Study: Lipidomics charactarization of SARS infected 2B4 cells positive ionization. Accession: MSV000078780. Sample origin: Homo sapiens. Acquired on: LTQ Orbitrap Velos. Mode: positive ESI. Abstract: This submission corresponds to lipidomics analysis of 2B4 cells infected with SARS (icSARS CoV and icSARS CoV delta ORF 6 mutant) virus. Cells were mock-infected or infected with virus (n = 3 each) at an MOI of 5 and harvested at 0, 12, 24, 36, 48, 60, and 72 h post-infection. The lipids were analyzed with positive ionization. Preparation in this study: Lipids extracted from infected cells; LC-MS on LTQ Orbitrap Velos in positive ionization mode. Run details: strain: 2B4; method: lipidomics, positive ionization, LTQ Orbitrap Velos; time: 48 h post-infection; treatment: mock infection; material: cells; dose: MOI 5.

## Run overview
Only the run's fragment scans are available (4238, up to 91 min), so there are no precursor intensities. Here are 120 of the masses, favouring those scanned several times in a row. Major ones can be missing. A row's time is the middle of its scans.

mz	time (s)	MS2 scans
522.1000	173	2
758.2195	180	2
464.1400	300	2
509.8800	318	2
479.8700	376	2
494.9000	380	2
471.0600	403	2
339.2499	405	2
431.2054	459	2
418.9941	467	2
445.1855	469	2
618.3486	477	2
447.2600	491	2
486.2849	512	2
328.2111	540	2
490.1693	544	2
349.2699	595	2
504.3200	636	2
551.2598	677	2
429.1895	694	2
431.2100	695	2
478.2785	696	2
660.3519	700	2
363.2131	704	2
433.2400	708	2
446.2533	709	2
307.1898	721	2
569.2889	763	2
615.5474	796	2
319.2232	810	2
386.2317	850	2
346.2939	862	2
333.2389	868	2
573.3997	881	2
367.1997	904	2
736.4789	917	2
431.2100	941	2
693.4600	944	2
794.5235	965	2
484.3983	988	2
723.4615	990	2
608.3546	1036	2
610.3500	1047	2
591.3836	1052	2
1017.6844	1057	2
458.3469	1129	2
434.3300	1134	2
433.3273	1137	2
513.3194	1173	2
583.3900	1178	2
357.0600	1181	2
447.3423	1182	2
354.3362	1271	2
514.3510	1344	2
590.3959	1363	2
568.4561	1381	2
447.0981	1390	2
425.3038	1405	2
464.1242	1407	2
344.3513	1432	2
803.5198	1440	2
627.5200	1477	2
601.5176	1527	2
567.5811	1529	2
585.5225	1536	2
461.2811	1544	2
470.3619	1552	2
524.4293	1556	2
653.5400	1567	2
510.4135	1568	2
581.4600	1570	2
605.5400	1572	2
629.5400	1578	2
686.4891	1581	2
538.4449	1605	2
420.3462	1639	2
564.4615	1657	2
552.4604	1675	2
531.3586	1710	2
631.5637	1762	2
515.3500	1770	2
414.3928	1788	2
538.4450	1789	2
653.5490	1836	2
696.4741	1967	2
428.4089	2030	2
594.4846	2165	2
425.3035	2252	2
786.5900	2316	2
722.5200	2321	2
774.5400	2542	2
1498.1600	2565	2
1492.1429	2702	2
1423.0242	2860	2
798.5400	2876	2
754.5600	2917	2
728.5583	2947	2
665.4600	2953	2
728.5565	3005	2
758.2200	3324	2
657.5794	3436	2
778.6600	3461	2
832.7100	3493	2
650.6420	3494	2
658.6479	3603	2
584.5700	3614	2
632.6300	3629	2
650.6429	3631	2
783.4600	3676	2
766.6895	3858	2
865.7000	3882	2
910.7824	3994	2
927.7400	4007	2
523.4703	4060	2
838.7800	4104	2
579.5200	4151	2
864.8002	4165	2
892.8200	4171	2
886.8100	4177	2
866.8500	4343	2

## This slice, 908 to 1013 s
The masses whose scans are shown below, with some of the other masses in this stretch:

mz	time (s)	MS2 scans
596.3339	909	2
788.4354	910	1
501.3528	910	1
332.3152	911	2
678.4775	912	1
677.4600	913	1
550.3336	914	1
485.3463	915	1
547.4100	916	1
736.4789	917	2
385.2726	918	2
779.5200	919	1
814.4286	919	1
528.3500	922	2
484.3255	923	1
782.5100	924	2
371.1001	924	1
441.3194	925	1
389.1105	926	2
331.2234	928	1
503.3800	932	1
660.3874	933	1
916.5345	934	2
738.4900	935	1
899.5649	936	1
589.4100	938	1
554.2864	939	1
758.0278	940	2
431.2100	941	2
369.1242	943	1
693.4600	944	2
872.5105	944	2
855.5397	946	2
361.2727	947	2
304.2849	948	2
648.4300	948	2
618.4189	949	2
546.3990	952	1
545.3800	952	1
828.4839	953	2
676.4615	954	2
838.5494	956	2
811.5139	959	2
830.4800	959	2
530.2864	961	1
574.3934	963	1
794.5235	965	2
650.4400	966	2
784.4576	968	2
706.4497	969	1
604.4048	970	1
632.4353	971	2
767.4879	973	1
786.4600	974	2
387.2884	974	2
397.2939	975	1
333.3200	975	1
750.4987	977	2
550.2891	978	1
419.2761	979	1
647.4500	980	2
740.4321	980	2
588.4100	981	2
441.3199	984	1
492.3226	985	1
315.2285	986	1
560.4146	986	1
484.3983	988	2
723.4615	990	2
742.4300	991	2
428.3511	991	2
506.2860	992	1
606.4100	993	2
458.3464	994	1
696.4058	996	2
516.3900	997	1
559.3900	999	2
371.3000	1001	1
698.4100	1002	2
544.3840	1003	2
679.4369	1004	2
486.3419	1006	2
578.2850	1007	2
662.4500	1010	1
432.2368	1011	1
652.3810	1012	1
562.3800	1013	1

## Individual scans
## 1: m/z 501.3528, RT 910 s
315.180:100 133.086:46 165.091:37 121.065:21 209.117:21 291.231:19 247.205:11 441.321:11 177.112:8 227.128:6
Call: Formula candidates: C26H49N2O7+ 0.33. Fragments with one fitting formula: 133.086 C6H13O3+, 121.065 C8H9O+.

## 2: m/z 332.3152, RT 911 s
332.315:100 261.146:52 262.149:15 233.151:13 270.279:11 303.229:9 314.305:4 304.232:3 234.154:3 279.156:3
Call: Ion formula C19H42NO3+; adduct and structure open. A better scan would help confirm this.

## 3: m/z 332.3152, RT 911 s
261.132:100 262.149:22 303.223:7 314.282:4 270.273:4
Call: Ion formula C19H42NO3+; adduct and structure open. A better scan would help confirm this. Much of the strong signal is not assigned to this ion.

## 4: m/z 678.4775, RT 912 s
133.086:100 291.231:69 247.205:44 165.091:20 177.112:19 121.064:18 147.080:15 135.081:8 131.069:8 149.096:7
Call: [M+NH4]+ of C35H64O11; a weak lead is CCCCCCCCCc1ccc(OCCOCCOCCOCCOCCOCCOCCOCCOCCOCCO)cc1 or something close to it. (p = 0.53). Class: Phenol ethers.
Chance of each structure for C35H64O11 [M+NH4]+: CCCCCCCCCc1ccc(OCCOCCOCCOCCOCCOCCOCCOCCOCCOCCO)cc1: 34%; CC(C)CC(C)CC(C)c1ccc(OCCOCCOCCOCCOCCOCCOCCOCCOCCOCCO)cc1: 6%; CCC(C)CCC(CC)c1ccc(OCCOCCOCCOCCOCCOCCOCCOCCOCCOCCO)cc1: 6%; CCCCCCC(C)(C)c1ccc(OCCOCCOCCOCCOCCOCCOCCOCCOCCOCCO)cc1: 4%; CC(C)CCCCCCc1ccc(OCCOCCOCCOCCOCCOCCOCCOCCOCCOCCO)cc1: 3%; something else: 47%
Fragment ions: 121.064 = C8H9O+; 131.069 = C6H11O3+; 133.086 = C6H13O3+; 135.081 = C9H11O+; 147.080 = C10H11O+; 149.096 = C10H13O+; 165.091 = C10H13O2+; 177.112 = C8H17O4+; 247.205 = C17H27O+; 291.231 = C19H31O2+

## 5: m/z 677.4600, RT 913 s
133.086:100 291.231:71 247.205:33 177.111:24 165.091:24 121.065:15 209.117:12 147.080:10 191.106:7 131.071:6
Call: Formula candidates: C39H65O9+ 0.78. Top candidate: [M+H]+ of C39H64O9. Assuming C39H65O9+: fragment formulas: 291.231 C19H31O2+, 247.205 C17H27O+, 209.117 C12H17O3+, 191.106 C12H15O2+, 165.091 C10H13O2+, 147.080 C10H11O+, 131.071 C6H11O3+, 121.065 C8H9O+.

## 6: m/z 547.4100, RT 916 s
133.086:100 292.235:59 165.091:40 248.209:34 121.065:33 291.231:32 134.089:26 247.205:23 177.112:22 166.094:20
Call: Formula candidates: C32H55N2O5+ 0.26. Fragments with one fitting formula: 133.086 C6H13O3+, 121.065 C8H9O+.

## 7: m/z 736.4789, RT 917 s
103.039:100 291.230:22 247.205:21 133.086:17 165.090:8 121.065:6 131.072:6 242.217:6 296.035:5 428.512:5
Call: Likely formula C37H66O13 ([M+NH4]+, ion C37H70NO13+). A better scan would help confirm this. (p = 0.75).
Chance of each structure for C37H66O13 [M+NH4]+: CCCCCCCCCc1ccc(OCCOCCOCCOCCOCCOCCOCCOCCOCCOCCOCC(=O)O)cc1: 32%; CCC(C)CCC(CC)c1ccc(OCCOCCOCCOCCOCCOCCOCCOCCOCCOCCOCC(=O)O)cc1: 5%; something else: 63%
Fragment ions: 103.039 = C4H7O3+; 121.065 = C8H9O+; 133.086 = C6H13O3+; 165.090 = C10H13O2+; 247.205 = C17H27O+; 291.230 = C19H31O2+

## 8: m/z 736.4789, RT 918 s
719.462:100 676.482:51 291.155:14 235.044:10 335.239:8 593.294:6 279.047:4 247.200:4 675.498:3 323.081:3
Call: Ion formula probably C37H70NO13+. A better scan would help confirm this.

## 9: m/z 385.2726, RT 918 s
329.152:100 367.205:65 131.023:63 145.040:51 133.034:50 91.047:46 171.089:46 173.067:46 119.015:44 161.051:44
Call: Ion formula probably C25H37O3+. A better scan would help confirm this. Much of the strong signal is not assigned to this ion.

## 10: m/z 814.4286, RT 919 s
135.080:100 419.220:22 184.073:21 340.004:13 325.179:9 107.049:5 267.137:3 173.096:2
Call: Likely CC(C)(c1ccc(O)cc1)c1ccc(OCC(O)COc2ccc(C(C)(C)c3ccc(OCC(O)COc4ccc(C(C)(C)c5ccc(O)cc5)cc4)cc3)cc2)cc1 (C51H56O8, [M+NH4]+). (p = 0.72). Class: Benzene and substituted derivatives.
Chance of each structure for C51H56O8 [M+NH4]+: CC(C)(c1ccc(O)cc1)c1ccc(OCC(O)COc2ccc(C(C)(C)c3ccc(OCC(O)COc4ccc(C(C)(C)c5ccc(O)cc5)cc4)cc3)cc2)cc1: 72%; something else: 28%
Fragment ions: 107.049 = C7H7O+; 135.080 = C9H11O+; 325.179 = C21H25O3+; 419.220 = C27H31O4+

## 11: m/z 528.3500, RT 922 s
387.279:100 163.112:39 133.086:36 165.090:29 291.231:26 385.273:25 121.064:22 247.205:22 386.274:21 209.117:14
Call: Formula candidates: C32H50NO3S+ 0.10. Fragments with one fitting formula: 163.112 C11H15O+, 133.086 C6H13O3+, 121.064 C8H9O+.

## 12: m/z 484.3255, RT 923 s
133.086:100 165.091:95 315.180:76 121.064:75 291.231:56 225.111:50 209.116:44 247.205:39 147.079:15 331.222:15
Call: Fragments with one fitting formula: 133.086 C6H13O3+, 121.064 C8H9O+.

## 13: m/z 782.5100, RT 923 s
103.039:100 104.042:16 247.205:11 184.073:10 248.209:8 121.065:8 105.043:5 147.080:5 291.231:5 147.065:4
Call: Fragments with one fitting formula: 121.065 C8H9O+, 103.039 C4H7O3+.

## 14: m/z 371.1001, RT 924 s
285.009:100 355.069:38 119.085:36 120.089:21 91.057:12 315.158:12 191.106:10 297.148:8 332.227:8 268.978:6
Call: Reads as siloxane background ion. A better scan would help confirm this. (p = 0.93)

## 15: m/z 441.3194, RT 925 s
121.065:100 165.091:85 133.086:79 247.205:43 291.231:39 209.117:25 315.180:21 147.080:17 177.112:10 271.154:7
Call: [M+H]+ of C25H44O6; a weak lead is CCCCCCCCCc1ccc(OCCOCCOCCOCCOCCO)cc1 or something close to it. (p = 0.52). Class: Phenol ethers.
Chance of each structure for C25H44O6 [M+H]+: CCCCCCCCCc1ccc(OCCOCCOCCOCCOCCO)cc1: 12%; CCCCCCC(C)(C)c1ccc(OCCOCCOCCOCCOCCO)cc1: 9%; CCC(C)CCC(CC)c1ccc(OCCOCCOCCOCCOCCO)cc1: 4%; something else: 75%
Fragment ions: 121.065 = C8H9O+; 147.080 = C10H11O+; 165.091 = C10H13O2+; 209.117 = C12H17O3+; 247.205 = C17H27O+; 271.154 = C14H23O5+; 291.231 = C19H31O2+; 315.180 = C16H27O6+

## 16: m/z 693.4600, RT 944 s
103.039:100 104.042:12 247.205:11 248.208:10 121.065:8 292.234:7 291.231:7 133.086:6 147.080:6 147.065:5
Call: Fragments with one fitting formula: 133.086 C6H13O3+, 121.065 C8H9O+, 103.039 C4H7O3+.

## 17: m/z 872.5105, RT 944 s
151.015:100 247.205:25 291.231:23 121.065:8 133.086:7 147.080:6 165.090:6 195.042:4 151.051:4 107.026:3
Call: Ion formula probably C48H74NO13+. A better scan would help confirm this. Much of the strong signal is not assigned to this ion.

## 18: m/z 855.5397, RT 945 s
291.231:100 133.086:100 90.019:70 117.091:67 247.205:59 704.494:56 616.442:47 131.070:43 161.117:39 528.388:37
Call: Fragments with one fitting formula: 161.117 C8H17O3+, 133.086 C6H13O3+, 131.070 C6H11O3+, 117.091 C6H13O2+.

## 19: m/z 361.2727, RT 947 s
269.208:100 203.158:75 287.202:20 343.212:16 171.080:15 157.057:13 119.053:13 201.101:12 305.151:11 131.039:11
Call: Ion formula probably C23H37O3+. Much of the strong signal is not assigned to this ion.

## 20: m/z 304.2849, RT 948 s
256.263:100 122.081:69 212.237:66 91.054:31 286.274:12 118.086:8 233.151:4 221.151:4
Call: Formula candidates: C17H38NO3+ 0.77. Top candidate: [M+H]+ of C17H37NO3. Assuming C17H38NO3+: assigned ions: 286.274 C17H36NO2+, 256.263 C16H34NO+, 212.237 C14H30N+, 122.081 C4H12NO3+, 118.086 C5H12NO2+, 91.054 C7H7+. Neutral losses: H2O to 286.274.

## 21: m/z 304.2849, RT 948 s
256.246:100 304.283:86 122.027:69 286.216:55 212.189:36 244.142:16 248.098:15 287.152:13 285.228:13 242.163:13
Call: Ion formula probably C17H38NO3+. A better scan would help confirm this. Much of the strong signal is not assigned to this ion.

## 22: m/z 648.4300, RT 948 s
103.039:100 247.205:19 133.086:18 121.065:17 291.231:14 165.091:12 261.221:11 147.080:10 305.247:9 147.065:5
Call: Likely formula C33H58O11 ([M+NH4]+, ion C33H62NO11+). (p = 0.98).
Chance of each structure for C33H58O11 [M+NH4]+: CCCCCCCCCc1ccc(OCCOCCOCCOCCOCCOCCOCCOCCOCC(=O)O)cc1 (in silico): 19%; CCC(C)CCC(CC)c1ccc(OCCOCCOCCOCCOCCOCCOCCOCCOCC(=O)O)cc1: 5%; something else: 76%
Fragment ions: 103.039 = C4H7O3+; 121.065 = C8H9O+; 133.086 = C6H13O3+; 147.065 = C6H11O4+; 147.080 = C10H11O+; 165.091 = C10H13O2+; 247.205 = C17H27O+; 261.221 = C18H29O+; 291.231 = C19H31O2+; 305.247 = C20H33O2+

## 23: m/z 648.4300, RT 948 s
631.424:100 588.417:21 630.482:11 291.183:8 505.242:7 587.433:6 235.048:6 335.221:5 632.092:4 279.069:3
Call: Ion formula C33H62NO11+; adduct and structure open. A better scan would help confirm this.

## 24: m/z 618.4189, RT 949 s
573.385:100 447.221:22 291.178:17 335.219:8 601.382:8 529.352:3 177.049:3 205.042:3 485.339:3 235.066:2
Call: Ion formula C32H60NO10+; adduct and structure open. A better scan would help confirm this. (p = 0.91).
Fragment ions: 447.221 = C21H35O10+; 573.385 = C30H55NO9+•

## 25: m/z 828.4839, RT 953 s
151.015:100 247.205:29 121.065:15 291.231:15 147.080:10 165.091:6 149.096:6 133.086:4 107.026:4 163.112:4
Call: Fragments with one fitting formula: 149.096 C10H13O+, 121.065 C8H9O+.

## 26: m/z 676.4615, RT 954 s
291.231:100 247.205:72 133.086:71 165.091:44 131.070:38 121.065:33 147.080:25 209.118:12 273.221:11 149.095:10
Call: [M+NH4]+ of C35H62O11; a weak lead is CCCCCCCCCc1ccc(OCCOCCOCCOCCOCCOCCOCCOCCOCCOCC=O)cc1 or something close to it. (p = 0.52).
Fragment ions: 121.065 = C8H9O+; 131.070 = C6H11O3+; 133.086 = C6H13O3+; 147.080 = C10H11O+; 149.095 = C10H13O+; 165.091 = C10H13O2+; 209.118 = C12H17O3+; 247.205 = C17H27O+; 273.221 = C19H29O+; 291.231 = C19H31O2+

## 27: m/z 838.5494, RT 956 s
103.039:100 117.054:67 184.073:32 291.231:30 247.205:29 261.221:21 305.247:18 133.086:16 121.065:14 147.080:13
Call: Fragments with one fitting formula: 133.086 C6H13O3+, 121.065 C8H9O+, 117.054 C5H9O3+, 103.039 C4H7O3+.

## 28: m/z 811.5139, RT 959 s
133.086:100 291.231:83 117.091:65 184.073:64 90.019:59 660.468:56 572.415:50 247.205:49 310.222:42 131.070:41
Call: Fragments with one fitting formula: 133.086 C6H13O3+, 131.070 C6H11O3+, 117.091 C6H13O2+.

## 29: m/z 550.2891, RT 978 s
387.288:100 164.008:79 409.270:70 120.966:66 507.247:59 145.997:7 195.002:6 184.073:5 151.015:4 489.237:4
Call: Ion formula C27H46NNaO7P+; adduct and structure open. (p = 0.96).
Fragment ions: 145.997 = C2H6NNaO3P+; 164.008 = C2H8NNaO4P+; 195.002 = C3H9NaO6P+; 387.288 = C25H39O3+; 409.270 = C25H38NaO3+; 507.247 = C25H41NaO7P+

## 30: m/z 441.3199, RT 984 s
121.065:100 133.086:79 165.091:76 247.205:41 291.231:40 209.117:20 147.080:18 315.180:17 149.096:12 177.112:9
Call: [M+H]+ of C25H44O6; a weak lead is CCCCCCCCCc1ccc(OCCOCCOCCOCCOCCO)cc1 or something close to it. (p = 0.52).
Chance of each structure for C25H44O6 [M+H]+: CCCCCCCCCc1ccc(OCCOCCOCCOCCOCCO)cc1: 11%; CCCCCCC(C)(C)c1ccc(OCCOCCOCCOCCOCCO)cc1: 9%; CCC(C)CCC(CC)c1ccc(OCCOCCOCCOCCOCCO)cc1: 4%; something else: 76%
Fragment ions: 121.065 = C8H9O+; 147.080 = C10H11O+; 149.096 = C10H13O+; 165.091 = C10H13O2+; 209.117 = C12H17O3+; 247.205 = C17H27O+; 291.231 = C19H31O2+; 315.180 = C16H27O6+

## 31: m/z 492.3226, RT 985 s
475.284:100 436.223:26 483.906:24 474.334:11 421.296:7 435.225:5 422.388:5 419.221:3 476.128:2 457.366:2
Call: Ion formula probably C28H47NO4P+. Another ion of the same compound would help confirm this.

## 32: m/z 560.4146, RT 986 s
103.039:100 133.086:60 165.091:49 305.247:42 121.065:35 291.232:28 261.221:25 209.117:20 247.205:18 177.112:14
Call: Ion formula probably C30H58NO8+. (p = 0.59).
Chance of each structure for C30H54O8 [M+NH4]+: CCCCCCCCCCc1ccc(OCCOCCOCCOCCOCCOCCOCCO)cc1 (in silico): 7%; CCCCCCCC(C)(C)c1ccc(OCCOCCOCCOCCOCCOCCOCCO)cc1 (in silico): 3%; something else: 90%
Fragment ions: 103.039 = C4H7O3+; 121.065 = C8H9O+; 165.091 = C10H13O2+; 209.117 = C12H17O3+; 247.205 = C17H27O+; 261.221 = C18H29O+; 291.232 = C19H31O2+; 305.247 = C20H33O2+

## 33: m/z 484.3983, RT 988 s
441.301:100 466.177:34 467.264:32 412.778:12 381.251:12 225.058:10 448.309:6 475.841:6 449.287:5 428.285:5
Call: Ion formula probably C28H54NO5+. A better scan would help confirm this. Much of the strong signal is not assigned to this ion.

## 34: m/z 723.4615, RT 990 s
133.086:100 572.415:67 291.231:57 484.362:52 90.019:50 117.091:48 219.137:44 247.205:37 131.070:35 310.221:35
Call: Formula candidates: C35H67N2O13+ 0.27. Fragments with one fitting formula: 133.086 C6H13O3+, 131.070 C6H11O3+, 117.091 C6H13O2+.

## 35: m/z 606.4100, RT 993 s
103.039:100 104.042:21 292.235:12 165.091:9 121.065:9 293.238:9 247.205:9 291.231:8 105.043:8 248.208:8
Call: Formula candidates: C33H56N3O7+ 0.19. Fragments with one fitting formula: 121.065 C8H9O+, 103.039 C4H7O3+.

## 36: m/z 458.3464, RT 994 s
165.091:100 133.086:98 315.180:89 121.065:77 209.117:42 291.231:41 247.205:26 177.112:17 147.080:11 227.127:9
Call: [M+NH4]+ of C25H44O6; a weak lead is CCCCCCC(C)(C)c1ccc(OCCOCCOCCOCCOCCO)cc1 or something close to it. (p = 0.52). Class: Benzene and substituted derivatives.
Chance of each structure for C25H44O6 [M+NH4]+: CCCCCCC(C)(C)c1ccc(OCCOCCOCCOCCOCCO)cc1: 32%; CCCCCCCCCc1ccc(OCCOCCOCCOCCOCCO)cc1: 11%; CCCCCC(C)(CC)c1ccc(OCCOCCOCCOCCOCCO)cc1: 4%; CCC(C)CCC(CC)c1ccc(OCCOCCOCCOCCOCCO)cc1: 4%; something else: 49%
Fragment ions: 121.065 = C8H9O+; 147.080 = C10H11O+; 165.091 = C10H13O2+; 209.117 = C12H17O3+; 227.127 = C12H19O4+; 247.205 = C17H27O+; 315.180 = C16H27O6+

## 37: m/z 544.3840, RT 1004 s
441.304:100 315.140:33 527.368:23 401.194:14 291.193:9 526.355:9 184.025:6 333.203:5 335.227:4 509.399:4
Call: Ion formula probably C29H54NO8+. A better scan would help confirm this.

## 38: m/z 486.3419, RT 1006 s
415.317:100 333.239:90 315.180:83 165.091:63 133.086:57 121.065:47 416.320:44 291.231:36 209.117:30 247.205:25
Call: Likely formula C26H44O7 ([M+NH4]+, ion C26H48NO7+). (p = 0.86).
Chance of each structure for C26H44O7 [M+NH4]+: CCCCCCCCCc1ccc(OCCOCCOCCOCCOCCC(=O)O)cc1: 48%; something else: 52%
Fragment ions: 121.065 = C8H9O+; 165.091 = C10H13O2+; 209.117 = C12H17O3+; 247.205 = C17H27O+; 291.231 = C19H31O2+; 315.180 = C16H27O6+

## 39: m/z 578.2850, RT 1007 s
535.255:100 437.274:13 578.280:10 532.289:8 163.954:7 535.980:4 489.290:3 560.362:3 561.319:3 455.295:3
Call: Ion formula C28H46NNaO8P+; adduct and structure open. A better scan would help confirm this. Much of the strong signal is not assigned to this ion.

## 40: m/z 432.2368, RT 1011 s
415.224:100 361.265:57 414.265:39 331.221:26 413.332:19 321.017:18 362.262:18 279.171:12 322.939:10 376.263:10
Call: Ion formula probably C24H34NO6+. A better scan would help confirm this. Much of the strong signal is not assigned to this ion.

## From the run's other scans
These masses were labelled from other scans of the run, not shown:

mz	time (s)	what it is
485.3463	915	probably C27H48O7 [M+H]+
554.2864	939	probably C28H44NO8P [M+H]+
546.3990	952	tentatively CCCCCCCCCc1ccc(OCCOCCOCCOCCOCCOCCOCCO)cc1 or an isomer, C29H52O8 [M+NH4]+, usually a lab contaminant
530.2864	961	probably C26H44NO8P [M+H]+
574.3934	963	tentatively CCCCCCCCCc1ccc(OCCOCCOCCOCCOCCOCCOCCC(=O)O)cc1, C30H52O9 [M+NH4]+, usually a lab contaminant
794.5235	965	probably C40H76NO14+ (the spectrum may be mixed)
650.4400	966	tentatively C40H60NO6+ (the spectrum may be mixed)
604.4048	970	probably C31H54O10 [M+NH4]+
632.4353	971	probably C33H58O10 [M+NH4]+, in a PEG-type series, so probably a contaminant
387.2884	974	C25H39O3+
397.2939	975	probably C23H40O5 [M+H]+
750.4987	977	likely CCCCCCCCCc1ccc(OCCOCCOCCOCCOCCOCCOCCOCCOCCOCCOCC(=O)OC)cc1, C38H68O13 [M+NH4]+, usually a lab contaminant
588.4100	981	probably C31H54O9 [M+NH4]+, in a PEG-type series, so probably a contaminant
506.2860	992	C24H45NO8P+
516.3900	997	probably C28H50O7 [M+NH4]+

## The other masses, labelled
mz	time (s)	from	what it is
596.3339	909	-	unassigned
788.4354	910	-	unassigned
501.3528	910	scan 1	unassigned
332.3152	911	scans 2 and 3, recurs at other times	probably C19H42NO3+ (perhaps background, or a peak's tail)
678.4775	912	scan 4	tentatively CCCCCCCCCc1ccc(OCCOCCOCCOCCOCCOCCOCCOCCOCCOCCO)cc1 or an isomer, C35H64O11 [M+NH4]+, usually a lab contaminant
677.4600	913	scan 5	unassigned
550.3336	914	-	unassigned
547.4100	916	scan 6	unassigned
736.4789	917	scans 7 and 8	probably C37H66O13 [M+NH4]+, in a PEG-type series, so probably a contaminant
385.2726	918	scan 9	tentatively C25H37O3+ (the spectrum may be mixed)
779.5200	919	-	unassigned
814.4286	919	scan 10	likely CC(C)(c1ccc(O)cc1)c1ccc(OCC(O)COc2ccc(C(C)(C)c3ccc(OCC(O)COc4ccc(C(C)(C)c5ccc(O)cc5)cc4)cc3)cc2)cc1, C51H56O8 [M+NH4]+, usually a lab contaminant
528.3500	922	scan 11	unassigned
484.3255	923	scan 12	unassigned
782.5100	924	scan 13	unassigned
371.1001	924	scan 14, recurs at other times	probably a siloxane background ion (perhaps background, or a peak's tail)
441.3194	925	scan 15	tentatively CCCCCCCCCc1ccc(OCCOCCOCCOCCOCCO)cc1 or an isomer, C25H44O6 [M+H]+, usually a lab contaminant
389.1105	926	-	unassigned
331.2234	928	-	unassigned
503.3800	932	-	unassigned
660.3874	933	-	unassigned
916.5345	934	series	probably a PEG-type polymer or detergent, one of a series with steps of C2H4O
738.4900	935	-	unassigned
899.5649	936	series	probably a PEG-type polymer or detergent, one of a series with steps of C2H4O
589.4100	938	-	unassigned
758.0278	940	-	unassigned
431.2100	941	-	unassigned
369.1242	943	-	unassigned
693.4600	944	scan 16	unassigned
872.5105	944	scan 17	tentatively C48H74NO13+ (the spectrum may be mixed), in a PEG-type series, so probably a contaminant
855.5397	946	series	probably a PEG-type polymer or detergent, one of a series with steps of C2H4O
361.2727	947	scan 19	tentatively C23H37O3+ (the spectrum may be mixed)
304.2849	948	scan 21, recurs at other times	tentatively C17H38NO3+ (the spectrum may be mixed) (perhaps background, or a peak's tail)
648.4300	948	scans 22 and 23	probably C33H58O11 [M+NH4]+
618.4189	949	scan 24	probably C32H60NO10+
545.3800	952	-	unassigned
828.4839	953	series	probably a PEG-type polymer or detergent, one of a series with steps of C2H4O
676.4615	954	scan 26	tentatively CCCCCCCCCc1ccc(OCCOCCOCCOCCOCCOCCOCCOCCOCCOCC=O)cc1 or an isomer, C35H62O11 [M+NH4]+, usually a lab contaminant
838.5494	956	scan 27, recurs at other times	unassigned (perhaps background, or a peak's tail)
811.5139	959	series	probably a PEG-type polymer or detergent, one of a series with steps of C2H4O
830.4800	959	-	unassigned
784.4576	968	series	probably a PEG-type polymer or detergent, one of a series with steps of C2H4O
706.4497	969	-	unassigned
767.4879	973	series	probably a PEG-type polymer or detergent, one of a series with steps of C2H4O
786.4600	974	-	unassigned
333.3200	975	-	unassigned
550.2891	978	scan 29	C27H46NNaO7P+
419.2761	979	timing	probably [M+Na]+ of the molecule that gives 397.2939 (C23H40O5)
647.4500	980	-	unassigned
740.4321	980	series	probably a PEG-type polymer or detergent, one of a series with steps of C2H4O
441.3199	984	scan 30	tentatively CCCCCCCCCc1ccc(OCCOCCOCCOCCOCCO)cc1 or an isomer, C25H44O6 [M+H]+, usually a lab contaminant
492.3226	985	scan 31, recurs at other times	tentatively C28H47NO4P+ (perhaps background, or a peak's tail)
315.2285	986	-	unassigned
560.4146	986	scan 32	tentatively C30H58NO8+
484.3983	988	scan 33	tentatively C28H54NO5+ (the spectrum may be mixed)
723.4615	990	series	probably a PEG-type polymer or detergent, one of a series with steps of C2H4O
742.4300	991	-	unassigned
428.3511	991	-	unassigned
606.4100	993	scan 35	unassigned
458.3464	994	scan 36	tentatively CCCCCCC(C)(C)c1ccc(OCCOCCOCCOCCOCCO)cc1 or an isomer, C25H44O6 [M+NH4]+, usually a lab contaminant
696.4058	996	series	probably a PEG-type polymer or detergent, one of a series with steps of C2H4O
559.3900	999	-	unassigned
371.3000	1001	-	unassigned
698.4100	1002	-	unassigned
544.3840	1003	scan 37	tentatively C29H54NO8+, in a PEG-type series, so probably a contaminant
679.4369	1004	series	probably a PEG-type polymer or detergent, one of a series with steps of C2H4O
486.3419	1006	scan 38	probably C26H44O7 [M+NH4]+
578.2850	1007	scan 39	probably C28H46NNaO8P+ (the spectrum may be mixed)
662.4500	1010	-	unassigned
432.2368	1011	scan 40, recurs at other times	tentatively C24H34NO6+ (the spectrum may be mixed) (perhaps background, or a peak's tail)
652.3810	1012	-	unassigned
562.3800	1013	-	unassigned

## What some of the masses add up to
- At 975 s, 2 masses probably come from one molecule, C23H40O5: 397.2939 [M+H]+ and 419.2761 [M+Na]+.